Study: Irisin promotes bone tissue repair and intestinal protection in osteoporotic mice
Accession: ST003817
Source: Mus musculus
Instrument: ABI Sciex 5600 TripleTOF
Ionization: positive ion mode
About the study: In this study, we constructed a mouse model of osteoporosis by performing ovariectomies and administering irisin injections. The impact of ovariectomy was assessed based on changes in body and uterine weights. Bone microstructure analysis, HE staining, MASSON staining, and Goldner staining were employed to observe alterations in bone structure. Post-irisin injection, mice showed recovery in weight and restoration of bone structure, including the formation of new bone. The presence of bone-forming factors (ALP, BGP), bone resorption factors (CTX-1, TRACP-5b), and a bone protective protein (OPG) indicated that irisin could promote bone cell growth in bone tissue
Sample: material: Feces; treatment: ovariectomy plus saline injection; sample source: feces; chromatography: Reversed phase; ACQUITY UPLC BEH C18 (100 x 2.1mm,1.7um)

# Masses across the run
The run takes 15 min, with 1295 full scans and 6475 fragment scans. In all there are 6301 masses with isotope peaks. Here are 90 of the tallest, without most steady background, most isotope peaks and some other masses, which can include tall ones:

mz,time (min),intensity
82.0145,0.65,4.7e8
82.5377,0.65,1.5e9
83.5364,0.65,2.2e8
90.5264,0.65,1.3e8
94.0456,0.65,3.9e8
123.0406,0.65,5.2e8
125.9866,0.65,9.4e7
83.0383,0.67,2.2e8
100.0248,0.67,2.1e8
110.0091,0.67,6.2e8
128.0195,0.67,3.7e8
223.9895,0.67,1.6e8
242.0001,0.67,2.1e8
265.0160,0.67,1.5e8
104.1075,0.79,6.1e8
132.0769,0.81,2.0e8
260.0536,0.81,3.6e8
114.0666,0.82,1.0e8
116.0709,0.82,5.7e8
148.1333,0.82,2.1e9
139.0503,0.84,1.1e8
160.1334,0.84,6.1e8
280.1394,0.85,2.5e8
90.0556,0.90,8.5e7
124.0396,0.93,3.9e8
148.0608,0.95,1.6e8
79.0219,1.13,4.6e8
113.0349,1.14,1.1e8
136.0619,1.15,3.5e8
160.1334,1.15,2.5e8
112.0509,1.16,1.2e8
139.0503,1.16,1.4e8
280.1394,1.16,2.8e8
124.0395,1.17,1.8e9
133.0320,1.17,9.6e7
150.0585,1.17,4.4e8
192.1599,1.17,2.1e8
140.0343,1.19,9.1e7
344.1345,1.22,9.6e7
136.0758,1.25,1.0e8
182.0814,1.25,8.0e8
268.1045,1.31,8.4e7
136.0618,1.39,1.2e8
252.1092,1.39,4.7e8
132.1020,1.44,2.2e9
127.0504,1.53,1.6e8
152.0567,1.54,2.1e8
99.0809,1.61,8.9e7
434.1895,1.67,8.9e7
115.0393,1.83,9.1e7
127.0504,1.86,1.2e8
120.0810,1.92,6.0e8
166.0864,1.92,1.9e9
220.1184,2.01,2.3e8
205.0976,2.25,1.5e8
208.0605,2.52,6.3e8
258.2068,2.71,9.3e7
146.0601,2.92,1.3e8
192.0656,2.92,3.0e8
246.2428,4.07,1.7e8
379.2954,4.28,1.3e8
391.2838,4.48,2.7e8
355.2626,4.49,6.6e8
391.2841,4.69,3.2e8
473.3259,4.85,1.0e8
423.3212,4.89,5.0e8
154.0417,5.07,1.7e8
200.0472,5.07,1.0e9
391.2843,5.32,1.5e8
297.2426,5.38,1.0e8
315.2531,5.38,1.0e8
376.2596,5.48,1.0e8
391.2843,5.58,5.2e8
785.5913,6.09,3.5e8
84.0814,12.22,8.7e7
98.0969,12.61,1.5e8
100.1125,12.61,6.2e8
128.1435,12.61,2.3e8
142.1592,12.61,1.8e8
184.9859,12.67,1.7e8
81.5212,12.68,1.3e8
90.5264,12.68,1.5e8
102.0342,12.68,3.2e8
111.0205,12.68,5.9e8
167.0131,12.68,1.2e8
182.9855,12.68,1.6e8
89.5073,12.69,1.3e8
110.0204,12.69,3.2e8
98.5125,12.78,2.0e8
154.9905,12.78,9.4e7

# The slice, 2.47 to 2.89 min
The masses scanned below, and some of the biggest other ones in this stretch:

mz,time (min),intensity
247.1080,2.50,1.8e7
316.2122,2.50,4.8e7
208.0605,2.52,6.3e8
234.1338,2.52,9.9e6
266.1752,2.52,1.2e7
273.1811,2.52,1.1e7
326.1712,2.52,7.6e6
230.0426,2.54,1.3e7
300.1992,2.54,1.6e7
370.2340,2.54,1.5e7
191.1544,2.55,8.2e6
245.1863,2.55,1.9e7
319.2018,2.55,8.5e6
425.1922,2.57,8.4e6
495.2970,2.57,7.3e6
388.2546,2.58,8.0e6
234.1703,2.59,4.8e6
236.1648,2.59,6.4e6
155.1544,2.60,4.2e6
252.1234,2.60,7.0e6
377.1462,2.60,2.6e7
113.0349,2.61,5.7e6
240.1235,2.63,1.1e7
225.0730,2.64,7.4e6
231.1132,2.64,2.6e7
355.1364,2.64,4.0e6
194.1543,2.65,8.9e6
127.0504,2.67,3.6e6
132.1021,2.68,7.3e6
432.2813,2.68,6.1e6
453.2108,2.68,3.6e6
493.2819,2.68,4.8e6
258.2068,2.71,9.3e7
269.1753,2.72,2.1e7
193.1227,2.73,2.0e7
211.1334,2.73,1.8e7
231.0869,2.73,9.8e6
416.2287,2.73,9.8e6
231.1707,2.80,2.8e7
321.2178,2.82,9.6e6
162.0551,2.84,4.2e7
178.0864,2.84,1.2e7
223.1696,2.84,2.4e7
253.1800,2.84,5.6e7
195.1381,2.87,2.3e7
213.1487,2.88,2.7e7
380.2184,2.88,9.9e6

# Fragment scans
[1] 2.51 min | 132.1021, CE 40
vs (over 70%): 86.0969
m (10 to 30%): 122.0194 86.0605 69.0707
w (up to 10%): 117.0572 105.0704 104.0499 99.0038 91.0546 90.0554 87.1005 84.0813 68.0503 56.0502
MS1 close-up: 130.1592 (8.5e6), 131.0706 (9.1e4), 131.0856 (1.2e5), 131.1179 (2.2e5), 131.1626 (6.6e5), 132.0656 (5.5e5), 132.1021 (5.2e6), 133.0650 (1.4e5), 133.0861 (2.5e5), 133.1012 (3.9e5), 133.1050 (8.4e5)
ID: Ion C6H14NO2+, likely [M+H]+ of C6H13NO2; structure open. Estimated probability 0.94. Likely class: Carboxylic acids and derivatives.
Candidates for C6H13NO2 [M+H]+, with the chance of each:
Leucine, CC(C)CC(N)C(=O)O: 29%
Isoleucine, CCC(C)C(N)C(=O)O: 13%
Norleucine, CCCCC(N)C(=O)O: 3%
not listed: 55%
Peaks:
m/z 90.0554 C3H8NO2+
m/z 86.0969 C5H12N+
m/z 86.0605 C4H8NO+
m/z 84.0813 C5H10N+
m/z 69.0707 C5H9+
m/z 68.0503 C4H6N+
m/z 56.0502 C3H6N+

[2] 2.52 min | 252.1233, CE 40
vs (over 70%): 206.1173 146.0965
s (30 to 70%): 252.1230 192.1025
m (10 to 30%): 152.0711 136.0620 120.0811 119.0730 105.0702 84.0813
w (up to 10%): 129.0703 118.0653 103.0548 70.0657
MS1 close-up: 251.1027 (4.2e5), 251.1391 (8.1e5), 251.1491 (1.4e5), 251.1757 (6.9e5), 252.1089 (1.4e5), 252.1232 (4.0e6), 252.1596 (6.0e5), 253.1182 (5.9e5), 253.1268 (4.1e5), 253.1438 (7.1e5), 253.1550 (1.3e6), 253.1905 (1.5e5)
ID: Ion C13H18NO4+, likely [M+H]+ of C13H17NO4; structure open. Estimated probability 0.95. Likely class: Carboxylic acids and derivatives.
Candidates for C13H17NO4 [M+H]+, with the chance of each:
COC(=O)C(C)NC(Cc1ccccc1)C(=O)O (in silico): 10%
1-methyl hydrogen 3-phenyl-2(s),2'(s)-iminodipropionate, COC(=O)C(Cc1ccccc1)NC(C)C(=O)O: 8%
CC(CC(=O)O)NC(Cc1ccccc1)C(=O)O (in silico): 4%
not listed: 78%
Peaks:
m/z 252.1230 precursor
m/z 192.1025 C11H14NO2+
m/z 152.0711 C8H10NO2+
m/z 146.0965 C10H12N+
m/z 136.0620 C4H10NO4+
m/z 129.0703 C10H9+
m/z 120.0811 C8H10N+
m/z 119.0730 C8H9N+•
m/z 118.0653 C8H8N+
m/z 105.0702 C8H9+
m/z 103.0548 C8H7+
m/z 84.0813 C5H10N+
m/z 70.0657 C4H8N+

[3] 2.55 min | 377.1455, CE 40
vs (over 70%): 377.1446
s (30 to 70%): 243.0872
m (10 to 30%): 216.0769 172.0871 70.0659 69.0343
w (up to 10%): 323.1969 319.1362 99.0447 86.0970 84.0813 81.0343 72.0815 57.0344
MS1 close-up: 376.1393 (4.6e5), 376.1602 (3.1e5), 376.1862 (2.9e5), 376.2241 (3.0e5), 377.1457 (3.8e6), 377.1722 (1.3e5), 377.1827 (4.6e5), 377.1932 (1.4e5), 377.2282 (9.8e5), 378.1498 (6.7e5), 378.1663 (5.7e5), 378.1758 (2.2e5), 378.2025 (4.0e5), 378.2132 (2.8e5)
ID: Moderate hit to Riboflavin, Cc1cc2nc3c(O)nc(=O)nc-3n(CC(O)C(O)C(O)CO)c2cc1C; C17H20N4O6 as [M+H]+. The formula is firmer than the structure. Compound class: Organoheterocyclic compounds > Pteridines and derivatives.
Peaks:
m/z 377.1446 precursor
m/z 243.0872 C11H15O6+
m/z 216.0769 C11H10N3O2+
m/z 172.0871 C10H10N3+
m/z 99.0447 C5H7O2+
m/z 81.0343 C5H5O+
m/z 69.0343 C4H5O+
m/z 57.0344 C3H5O+

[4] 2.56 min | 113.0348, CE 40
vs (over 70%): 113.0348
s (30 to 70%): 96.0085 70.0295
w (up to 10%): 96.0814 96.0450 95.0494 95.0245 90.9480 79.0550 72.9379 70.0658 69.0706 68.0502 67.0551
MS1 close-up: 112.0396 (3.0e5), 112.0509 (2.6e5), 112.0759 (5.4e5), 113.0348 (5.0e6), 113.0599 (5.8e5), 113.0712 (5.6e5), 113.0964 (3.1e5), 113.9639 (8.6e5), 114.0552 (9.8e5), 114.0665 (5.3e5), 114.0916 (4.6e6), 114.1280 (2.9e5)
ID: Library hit: Uracil; C4H4N2O2; [M+H]+; O=c1cc[nH]c(=O)[nH]1.
Peaks:
m/z 113.0348 precursor
m/z 96.0085 C4H2NO2+
m/z 95.0245 C4H3N2O+
m/z 70.0295 C3H4NO+

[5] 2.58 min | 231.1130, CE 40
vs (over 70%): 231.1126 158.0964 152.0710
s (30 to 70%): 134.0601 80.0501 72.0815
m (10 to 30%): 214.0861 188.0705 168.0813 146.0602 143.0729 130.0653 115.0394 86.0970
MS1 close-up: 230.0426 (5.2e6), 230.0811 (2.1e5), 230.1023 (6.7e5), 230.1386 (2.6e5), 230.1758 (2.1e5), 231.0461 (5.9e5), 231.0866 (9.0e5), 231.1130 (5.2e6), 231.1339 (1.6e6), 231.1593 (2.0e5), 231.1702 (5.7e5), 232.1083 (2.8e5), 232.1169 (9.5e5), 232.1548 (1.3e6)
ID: Ion formula C13H15N2O2+; adduct and structure open. Estimated probability 0.99.
Peaks:
m/z 231.1126 precursor
m/z 214.0861 C13H12NO2+
m/z 188.0705 C11H10NO2+
m/z 168.0813 C12H10N+
m/z 158.0964 C11H12N+
m/z 152.0710 C8H10NO2+
m/z 146.0602 C9H8NO+
m/z 143.0729 C10H9N+•
m/z 134.0601 C8H8NO+
m/z 130.0653 C9H8N+
m/z 80.0501 C5H6N+
m/z 72.0815 C4H10N+

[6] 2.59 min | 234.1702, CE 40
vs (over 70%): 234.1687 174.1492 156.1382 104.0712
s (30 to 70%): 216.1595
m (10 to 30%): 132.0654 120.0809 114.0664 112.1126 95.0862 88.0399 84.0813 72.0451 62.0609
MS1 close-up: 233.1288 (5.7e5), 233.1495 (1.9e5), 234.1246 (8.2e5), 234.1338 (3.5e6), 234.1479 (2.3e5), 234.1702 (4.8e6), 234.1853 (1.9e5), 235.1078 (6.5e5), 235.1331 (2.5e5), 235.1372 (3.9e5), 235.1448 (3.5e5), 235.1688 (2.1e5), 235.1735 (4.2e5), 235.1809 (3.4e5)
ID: Neutral losses: H2O to 216.1595, C2H4O2 to 174.1492. Tentative formulas, best first: C11H24NO4+ 0.95. Under C11H24NO4+: fragments: 216.1595 C11H22NO3+, 174.1492 C9H20NO2+, 156.1382 C9H18NO+, 132.0654 C5H10NO3+, 120.0809 C8H10N+, 112.1126 C7H14N+, 104.0712 C4H10NO2+, 95.0862 C7H11+, 88.0399 C3H6NO2+, 84.0813 C5H10N+, 72.0451 C3H6NO+, 62.0609 C2H8NO+. The spectrum may be mixed.

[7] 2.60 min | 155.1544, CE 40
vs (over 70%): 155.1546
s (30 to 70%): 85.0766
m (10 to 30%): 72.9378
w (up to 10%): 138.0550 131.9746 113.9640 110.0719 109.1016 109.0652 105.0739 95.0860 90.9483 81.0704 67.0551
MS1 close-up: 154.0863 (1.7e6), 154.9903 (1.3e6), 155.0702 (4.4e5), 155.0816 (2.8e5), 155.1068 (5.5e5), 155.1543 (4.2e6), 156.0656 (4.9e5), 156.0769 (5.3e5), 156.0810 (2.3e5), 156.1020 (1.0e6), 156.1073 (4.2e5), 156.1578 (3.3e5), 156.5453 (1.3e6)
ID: Best ion formula, uncertain: C9H19N2+. The call may need more than this one scan. Estimated probability 0.83.
Peaks:
m/z 155.1546 precursor
m/z 109.1016 C8H13+
m/z 95.0860 C7H11+
m/z 85.0766 C4H9N2+
m/z 81.0704 C6H9+
m/z 67.0551 C5H7+

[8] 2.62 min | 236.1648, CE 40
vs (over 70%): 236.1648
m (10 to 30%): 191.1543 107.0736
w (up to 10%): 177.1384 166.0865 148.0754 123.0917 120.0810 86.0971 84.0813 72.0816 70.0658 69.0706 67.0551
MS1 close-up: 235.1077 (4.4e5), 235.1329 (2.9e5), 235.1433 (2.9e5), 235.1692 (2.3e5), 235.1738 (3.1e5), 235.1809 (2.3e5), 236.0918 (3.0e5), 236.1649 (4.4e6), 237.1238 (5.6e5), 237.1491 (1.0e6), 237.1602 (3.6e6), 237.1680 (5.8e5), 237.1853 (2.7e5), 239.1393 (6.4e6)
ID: Ion C14H22NO2+, likely [M+H]+ of C14H21NO2; structure open. Estimated probability 0.71.
Candidates for C14H21NO2 [M+H]+, with the chance of each:
Padimate A, CCCCCOC(=O)c1ccc(N(C)C)cc1: 11%
not listed: 89%
Peaks:
m/z 236.1648 precursor
m/z 166.0865 C9H12NO2+
m/z 148.0754 C9H10NO+
m/z 120.0810 C8H10N+
m/z 107.0736 C7H9N+•
m/z 86.0971 C5H12N+
m/z 84.0813 C5H10N+
m/z 72.0816 C4H10N+
m/z 70.0658 C4H8N+
m/z 69.0706 C5H9+
m/z 67.0551 C5H7+

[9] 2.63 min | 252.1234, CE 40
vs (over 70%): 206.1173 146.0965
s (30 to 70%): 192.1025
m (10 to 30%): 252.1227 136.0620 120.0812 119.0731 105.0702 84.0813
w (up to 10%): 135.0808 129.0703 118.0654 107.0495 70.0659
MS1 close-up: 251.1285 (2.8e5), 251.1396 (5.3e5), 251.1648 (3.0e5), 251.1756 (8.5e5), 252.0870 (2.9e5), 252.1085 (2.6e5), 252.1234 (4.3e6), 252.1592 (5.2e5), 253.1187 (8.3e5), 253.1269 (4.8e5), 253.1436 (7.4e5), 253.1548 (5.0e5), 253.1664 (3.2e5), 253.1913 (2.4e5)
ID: Ion C13H18NO4+, likely [M+H]+ of C13H17NO4; structure open. Estimated probability 0.95.
Candidates for C13H17NO4 [M+H]+, with the chance of each:
COC(=O)C(C)NC(Cc1ccccc1)C(=O)O (in silico): 10%
1-methyl hydrogen 3-phenyl-2(s),2'(s)-iminodipropionate, COC(=O)C(Cc1ccccc1)NC(C)C(=O)O: 8%
CC(CC(=O)O)NC(Cc1ccccc1)C(=O)O (in silico): 4%
not listed: 78%
Peaks:
m/z 252.1227 precursor
m/z 192.1025 C11H14NO2+
m/z 146.0965 C10H12N+
m/z 135.0808 C9H11O+
m/z 129.0703 C10H9+
m/z 120.0812 C8H10N+
m/z 119.0731 C8H9N+•
m/z 118.0654 C8H8N+
m/z 107.0495 C7H7O+
m/z 105.0702 C8H9+
m/z 84.0813 C5H10N+
m/z 70.0659 C4H8N+

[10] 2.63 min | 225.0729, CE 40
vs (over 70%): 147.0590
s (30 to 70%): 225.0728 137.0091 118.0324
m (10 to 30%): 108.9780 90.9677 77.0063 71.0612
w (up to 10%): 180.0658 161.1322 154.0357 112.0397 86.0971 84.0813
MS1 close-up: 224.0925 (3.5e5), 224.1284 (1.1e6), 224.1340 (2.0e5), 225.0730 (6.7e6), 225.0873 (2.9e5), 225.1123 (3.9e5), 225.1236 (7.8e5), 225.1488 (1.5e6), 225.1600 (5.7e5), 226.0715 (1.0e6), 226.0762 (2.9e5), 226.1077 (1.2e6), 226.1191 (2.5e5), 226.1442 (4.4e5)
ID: Tentative formulas, best first: C7H17N2O2S2+ 0.90. The first would be C7H16N2O2S2 as [M+H]+. Under C7H17N2O2S2+: assigned ions: 154.0357 C4H12NOS2+, 147.0590 C5H11N2OS+, 137.0091 C4H9OS2+, 118.0324 C4H8NOS+, 112.0397 C5H6NO2+, 108.9780 C2H5OS2+, 90.9677 C2H3S2+, 86.0971 C5H12N+, 84.0813 C5H10N+, 77.0063 C2H5OS+, 71.0612 C3H7N2+.

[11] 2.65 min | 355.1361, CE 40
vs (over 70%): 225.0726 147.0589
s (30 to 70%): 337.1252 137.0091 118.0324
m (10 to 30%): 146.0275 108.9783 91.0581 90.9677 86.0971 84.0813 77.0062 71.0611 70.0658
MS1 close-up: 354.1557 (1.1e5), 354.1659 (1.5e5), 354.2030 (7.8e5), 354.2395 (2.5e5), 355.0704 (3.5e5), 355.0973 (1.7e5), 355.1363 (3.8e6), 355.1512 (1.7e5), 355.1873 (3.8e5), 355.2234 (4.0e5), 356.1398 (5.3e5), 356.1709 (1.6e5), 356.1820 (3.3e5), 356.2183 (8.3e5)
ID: Tentative formulas, best first: C13H27N2O5S2+ 0.73. The first would be C13H26N2O5S2 as [M+H]+. Under C13H27N2O5S2+: fragment formulas: 337.1252 C13H25N2O4S2+, 225.0726 C7H17N2O2S2+, 147.0589 C5H11N2OS+, 146.0275 C5H8NO2S+, 137.0091 C4H9OS2+, 118.0324 C4H8NOS+, 108.9783 C2H5OS2+, 91.0581 C4H11S+, 90.9677 C2H3S2+, 86.0971 C5H12N+, 84.0813 C5H10N+, 77.0062 C2H5OS+, 71.0611 C3H7N2+, 70.0658 C4H8N+.

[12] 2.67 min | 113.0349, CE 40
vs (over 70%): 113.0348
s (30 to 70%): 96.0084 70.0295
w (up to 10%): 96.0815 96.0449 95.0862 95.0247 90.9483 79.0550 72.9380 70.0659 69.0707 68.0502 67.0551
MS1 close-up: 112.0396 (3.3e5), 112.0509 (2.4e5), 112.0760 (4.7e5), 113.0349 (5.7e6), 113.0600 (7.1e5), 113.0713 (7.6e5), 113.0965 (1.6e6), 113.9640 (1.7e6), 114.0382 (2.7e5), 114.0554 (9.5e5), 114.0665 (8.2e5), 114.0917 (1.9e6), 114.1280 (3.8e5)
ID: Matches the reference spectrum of Uracil. Formula C4H4N2O2, ion [M+H]+, structure O=c1cc[nH]c(=O)[nH]1.
Peaks:
m/z 113.0348 precursor
m/z 96.0084 C4H2NO2+
m/z 95.0247 C4H3N2O+
m/z 70.0295 C3H4NO+

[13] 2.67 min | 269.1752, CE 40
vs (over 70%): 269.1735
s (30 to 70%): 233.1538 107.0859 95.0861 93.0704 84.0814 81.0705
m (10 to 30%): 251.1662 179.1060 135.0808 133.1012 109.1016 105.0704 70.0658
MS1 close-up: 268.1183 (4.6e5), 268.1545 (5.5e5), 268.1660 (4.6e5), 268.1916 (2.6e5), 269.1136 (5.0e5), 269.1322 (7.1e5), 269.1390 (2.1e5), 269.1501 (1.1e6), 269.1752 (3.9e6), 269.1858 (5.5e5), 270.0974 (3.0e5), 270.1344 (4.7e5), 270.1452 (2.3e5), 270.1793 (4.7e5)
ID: Neutral losses: H2O to 251.1662, 2 H2O to 233.1538. Fragments with one fitting formula: 133.1012 C10H13+, 109.1016 C8H13+, 107.0859 C8H11+, 105.0704 C8H9+, 95.0861 C7H11+, 93.0704 C7H9+, 84.0814 C5H10N+, 81.0705 C6H9+, 70.0658 C4H8N+. Commonly read as 84.0814 (lysine or pipecolate immonium), 70.0658 (proline immonium), though other structures fit.

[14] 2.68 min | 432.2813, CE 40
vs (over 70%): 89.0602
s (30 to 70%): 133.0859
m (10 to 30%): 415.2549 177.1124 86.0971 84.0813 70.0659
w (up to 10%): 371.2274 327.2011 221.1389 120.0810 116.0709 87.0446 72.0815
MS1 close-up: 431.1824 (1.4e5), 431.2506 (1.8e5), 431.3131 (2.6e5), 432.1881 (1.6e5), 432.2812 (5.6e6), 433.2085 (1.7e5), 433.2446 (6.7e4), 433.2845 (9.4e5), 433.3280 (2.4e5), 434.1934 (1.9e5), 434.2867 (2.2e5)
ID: Likely Nonaethylene glycol, OCCOCCOCCOCCOCCOCCOCCOCCOCCO (C18H38O10, [M+NH4]+). Estimated probability 0.86.
Candidates for C18H38O10 [M+NH4]+, with the chance of each:
Nonaethylene glycol, OCCOCCOCCOCCOCCOCCOCCOCCOCCO: 86%
not listed: 14%
Peaks:
m/z 415.2549 C18H39O10+
m/z 221.1389 C10H21O5+ (piece *CCOCCOCCOCCOCCO)
m/z 177.1124 C8H17O4+ (piece *CCOCCOCCOCCO)
m/z 133.0859 C6H13O3+ (piece *CCOCCOCCO)
m/z 89.0602 C4H9O2+ (piece *CCOCCO)
m/z 87.0446 C4H7O2+

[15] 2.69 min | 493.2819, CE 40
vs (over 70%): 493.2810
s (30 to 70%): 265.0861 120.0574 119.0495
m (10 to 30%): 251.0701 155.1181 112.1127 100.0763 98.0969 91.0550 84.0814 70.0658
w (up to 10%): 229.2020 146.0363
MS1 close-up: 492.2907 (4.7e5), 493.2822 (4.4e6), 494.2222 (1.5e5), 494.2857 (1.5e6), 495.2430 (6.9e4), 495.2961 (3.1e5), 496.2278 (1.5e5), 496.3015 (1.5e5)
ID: Ion C28H37N4O4+, likely [M+H]+ of C28H36N4O4; structure open. Estimated probability 0.77.
Candidates for C28H36N4O4 [M+H]+, with the chance of each:
O=C1C2c3cc(ccc3OC2c2ccc(O)cc2)C2CC(O)=NCCCN1CCCCNCCCN2: 24%
O=C1CC2NCCCNCCCCN(CCCN1)C(=O)C=Cc1ccc(O)c(c1)Oc1ccc2cc1: 20%
O=C1CC2NCCCNCCCCN(CCCN1)C(=O)C1c3c(cccc32)OC1c1ccc(O)cc1: 6%
O=C1CC2NCCCCNCCCN(CCCN1)C(=O)C1c3cc2ccc3OC1c1ccc(O)cc1: 3%
not listed: 47%
Peaks:
m/z 493.2810 precursor
m/z 265.0861 C17H13O3+
m/z 229.2020 C11H25N4O+
m/z 155.1181 C8H15N2O+
m/z 146.0363 C7H4N3O+
m/z 120.0574 C8H8O+•
m/z 119.0495 C8H7O+
m/z 112.1127 C7H14N+
m/z 100.0763 C5H10NO+
m/z 98.0969 C6H12N+
m/z 91.0550 C7H7+
m/z 84.0814 C5H10N+
m/z 70.0658 C4H8N+

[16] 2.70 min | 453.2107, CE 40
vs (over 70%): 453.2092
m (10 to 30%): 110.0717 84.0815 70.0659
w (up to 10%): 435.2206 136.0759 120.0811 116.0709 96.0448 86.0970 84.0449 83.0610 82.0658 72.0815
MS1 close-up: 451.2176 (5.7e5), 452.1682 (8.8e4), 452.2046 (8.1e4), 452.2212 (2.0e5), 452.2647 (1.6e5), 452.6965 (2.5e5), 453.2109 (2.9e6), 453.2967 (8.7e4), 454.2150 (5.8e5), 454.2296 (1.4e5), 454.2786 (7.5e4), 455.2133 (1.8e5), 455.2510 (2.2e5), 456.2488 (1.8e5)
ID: Elutes with scan 14, and the two masses fit one molecule, C18H38O10, as [M+NH4]+ there and [M+K]+ here. Going by this scan only: Fragments with one fitting formula: 120.0811 C8H10N+, 116.0709 C5H10NO2+, 110.0717 C5H8N3+, 96.0448 C5H6NO+, 86.0970 C5H12N+, 84.0815 C5H10N+, 84.0449 C4H6NO+, 83.0610 C4H7N2+, 82.0658 C5H8N+, 72.0815 C4H10N+, 70.0659 C4H8N+. Commonly read as 120.0811 (phenylalanine immonium), 110.0717 (histidine immonium), 86.0970 (leucine or isoleucine immonium), though other structures fit.

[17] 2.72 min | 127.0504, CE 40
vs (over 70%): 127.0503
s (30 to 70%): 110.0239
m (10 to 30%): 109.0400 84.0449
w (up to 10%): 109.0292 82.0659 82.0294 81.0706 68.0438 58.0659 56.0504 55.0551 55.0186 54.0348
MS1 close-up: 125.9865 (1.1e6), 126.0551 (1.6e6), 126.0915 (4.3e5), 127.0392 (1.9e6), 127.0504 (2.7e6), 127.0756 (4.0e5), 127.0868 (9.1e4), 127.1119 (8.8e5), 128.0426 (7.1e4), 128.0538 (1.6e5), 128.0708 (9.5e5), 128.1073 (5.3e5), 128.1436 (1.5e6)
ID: [M+H]+ of C5H6N2O2. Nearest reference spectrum Thymine, Cc1c[nH]c(=O)[nH]c1=O; the fit is partial, so an isomer is as likely. Belongs to Organoheterocyclic compounds > Diazines.
Peaks:
m/z 127.0503 precursor
m/z 110.0239 C5H4NO2+
m/z 109.0400 C5H5N2O+
m/z 84.0449 C4H6NO+
m/z 82.0294 C4H4NO+
m/z 56.0504 C3H6N+
m/z 54.0348 C3H4N+

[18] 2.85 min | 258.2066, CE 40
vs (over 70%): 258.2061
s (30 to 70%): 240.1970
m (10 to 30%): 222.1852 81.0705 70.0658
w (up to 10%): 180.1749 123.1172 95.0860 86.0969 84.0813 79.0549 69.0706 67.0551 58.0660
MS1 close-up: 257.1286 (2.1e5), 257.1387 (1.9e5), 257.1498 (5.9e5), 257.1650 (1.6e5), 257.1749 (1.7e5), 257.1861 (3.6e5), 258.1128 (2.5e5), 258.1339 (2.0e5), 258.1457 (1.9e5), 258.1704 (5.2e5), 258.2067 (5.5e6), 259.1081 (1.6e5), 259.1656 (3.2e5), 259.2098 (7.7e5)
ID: Ion C14H28NO3+, likely [M+H]+ of C14H27NO3; structure open. Estimated probability 0.96.
Candidates for C14H27NO3 [M+H]+, with the chance of each:
CC1NC(CCCCCCCC(=O)O)CCC1O: 46%
not listed: 54%
Peaks:
m/z 258.2061 precursor
m/z 240.1970 C14H26NO2+
m/z 222.1852 C14H24NO+
m/z 180.1749 C12H22N+
m/z 123.1172 C9H15+
m/z 95.0860 C7H11+
m/z 86.0969 C5H12N+
m/z 84.0813 C5H10N+
m/z 81.0705 C6H9+
m/z 79.0549 C6H7+
m/z 70.0658 C4H8N+
m/z 69.0706 C5H9+
m/z 67.0551 C5H7+
m/z 58.0660 C3H8N+

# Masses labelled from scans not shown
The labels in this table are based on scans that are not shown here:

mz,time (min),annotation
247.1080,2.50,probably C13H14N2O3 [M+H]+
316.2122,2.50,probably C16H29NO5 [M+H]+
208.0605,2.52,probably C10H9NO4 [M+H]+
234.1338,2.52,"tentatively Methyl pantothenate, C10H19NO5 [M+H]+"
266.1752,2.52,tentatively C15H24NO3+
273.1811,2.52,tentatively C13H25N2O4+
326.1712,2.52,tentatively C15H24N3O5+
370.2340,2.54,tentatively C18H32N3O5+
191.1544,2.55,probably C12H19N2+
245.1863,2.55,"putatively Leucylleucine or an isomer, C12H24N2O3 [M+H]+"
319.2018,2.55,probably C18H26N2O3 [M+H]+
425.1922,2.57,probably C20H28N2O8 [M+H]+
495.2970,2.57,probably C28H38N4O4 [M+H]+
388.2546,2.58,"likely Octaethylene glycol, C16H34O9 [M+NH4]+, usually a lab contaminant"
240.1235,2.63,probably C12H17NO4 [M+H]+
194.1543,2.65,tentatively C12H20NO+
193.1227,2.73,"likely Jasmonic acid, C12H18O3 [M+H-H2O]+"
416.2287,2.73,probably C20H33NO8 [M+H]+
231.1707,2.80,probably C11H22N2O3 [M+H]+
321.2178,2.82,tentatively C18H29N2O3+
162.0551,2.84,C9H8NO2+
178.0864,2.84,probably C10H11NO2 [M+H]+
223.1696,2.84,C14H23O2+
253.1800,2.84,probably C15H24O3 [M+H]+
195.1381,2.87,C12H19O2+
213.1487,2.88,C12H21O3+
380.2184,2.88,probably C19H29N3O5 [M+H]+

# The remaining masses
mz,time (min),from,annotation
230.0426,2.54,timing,probably [M+Na]+ of the molecule that gives 208.0605 (C10H9NO4)
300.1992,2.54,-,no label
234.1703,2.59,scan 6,no label
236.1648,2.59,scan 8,probably C14H21NO2 [M+H]+
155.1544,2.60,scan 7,tentatively C9H19N2+
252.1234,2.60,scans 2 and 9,probably C13H17NO4 [M+H]+
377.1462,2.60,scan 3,"tentatively Riboflavin or an isomer, C17H20N4O6 [M+H]+"
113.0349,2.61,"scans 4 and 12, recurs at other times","putatively Uracil, C4H4N2O2 [M+H]+ (perhaps background, or a peak's tail)"
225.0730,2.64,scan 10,no label
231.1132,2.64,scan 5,C13H15N2O2+
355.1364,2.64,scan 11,no label
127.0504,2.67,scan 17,"tentatively Thymine or an isomer, C5H6N2O2 [M+H]+"
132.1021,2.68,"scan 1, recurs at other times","probably C6H13NO2 [M+H]+ (perhaps background, or a peak's tail)"
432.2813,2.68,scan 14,"likely Nonaethylene glycol, C18H38O10 [M+NH4]+, usually a lab contaminant"
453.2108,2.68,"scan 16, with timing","probably [M+K]+ of the molecule that gives 432.2813 (likely Nonaethylene glycol), usually a lab contaminant"
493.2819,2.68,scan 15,probably C28H36N4O4 [M+H]+
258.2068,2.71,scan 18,probably C14H27NO3 [M+H]+
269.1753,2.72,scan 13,no label
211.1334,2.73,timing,probably [M+H]+ of the molecule that gives 193.1227 (likely Jasmonic acid)
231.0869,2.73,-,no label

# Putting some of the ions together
- At 2.52 min, 2 masses probably come from one molecule, C10H9NO4: 208.0605 [M+H]+ and 230.0426 [M+Na]+.
- At 2.68 min, 2 masses probably come from one molecule, likely Nonaethylene glycol (C18H38O10), usually a lab contaminant: 432.2813 [M+NH4]+ and 453.2108 [M+K]+.
- At 2.73 min, 2 masses probably come from one molecule, likely Jasmonic acid (C12H18O3): 193.1227 [M+H-H2O]+ and 211.1334 [M+H]+.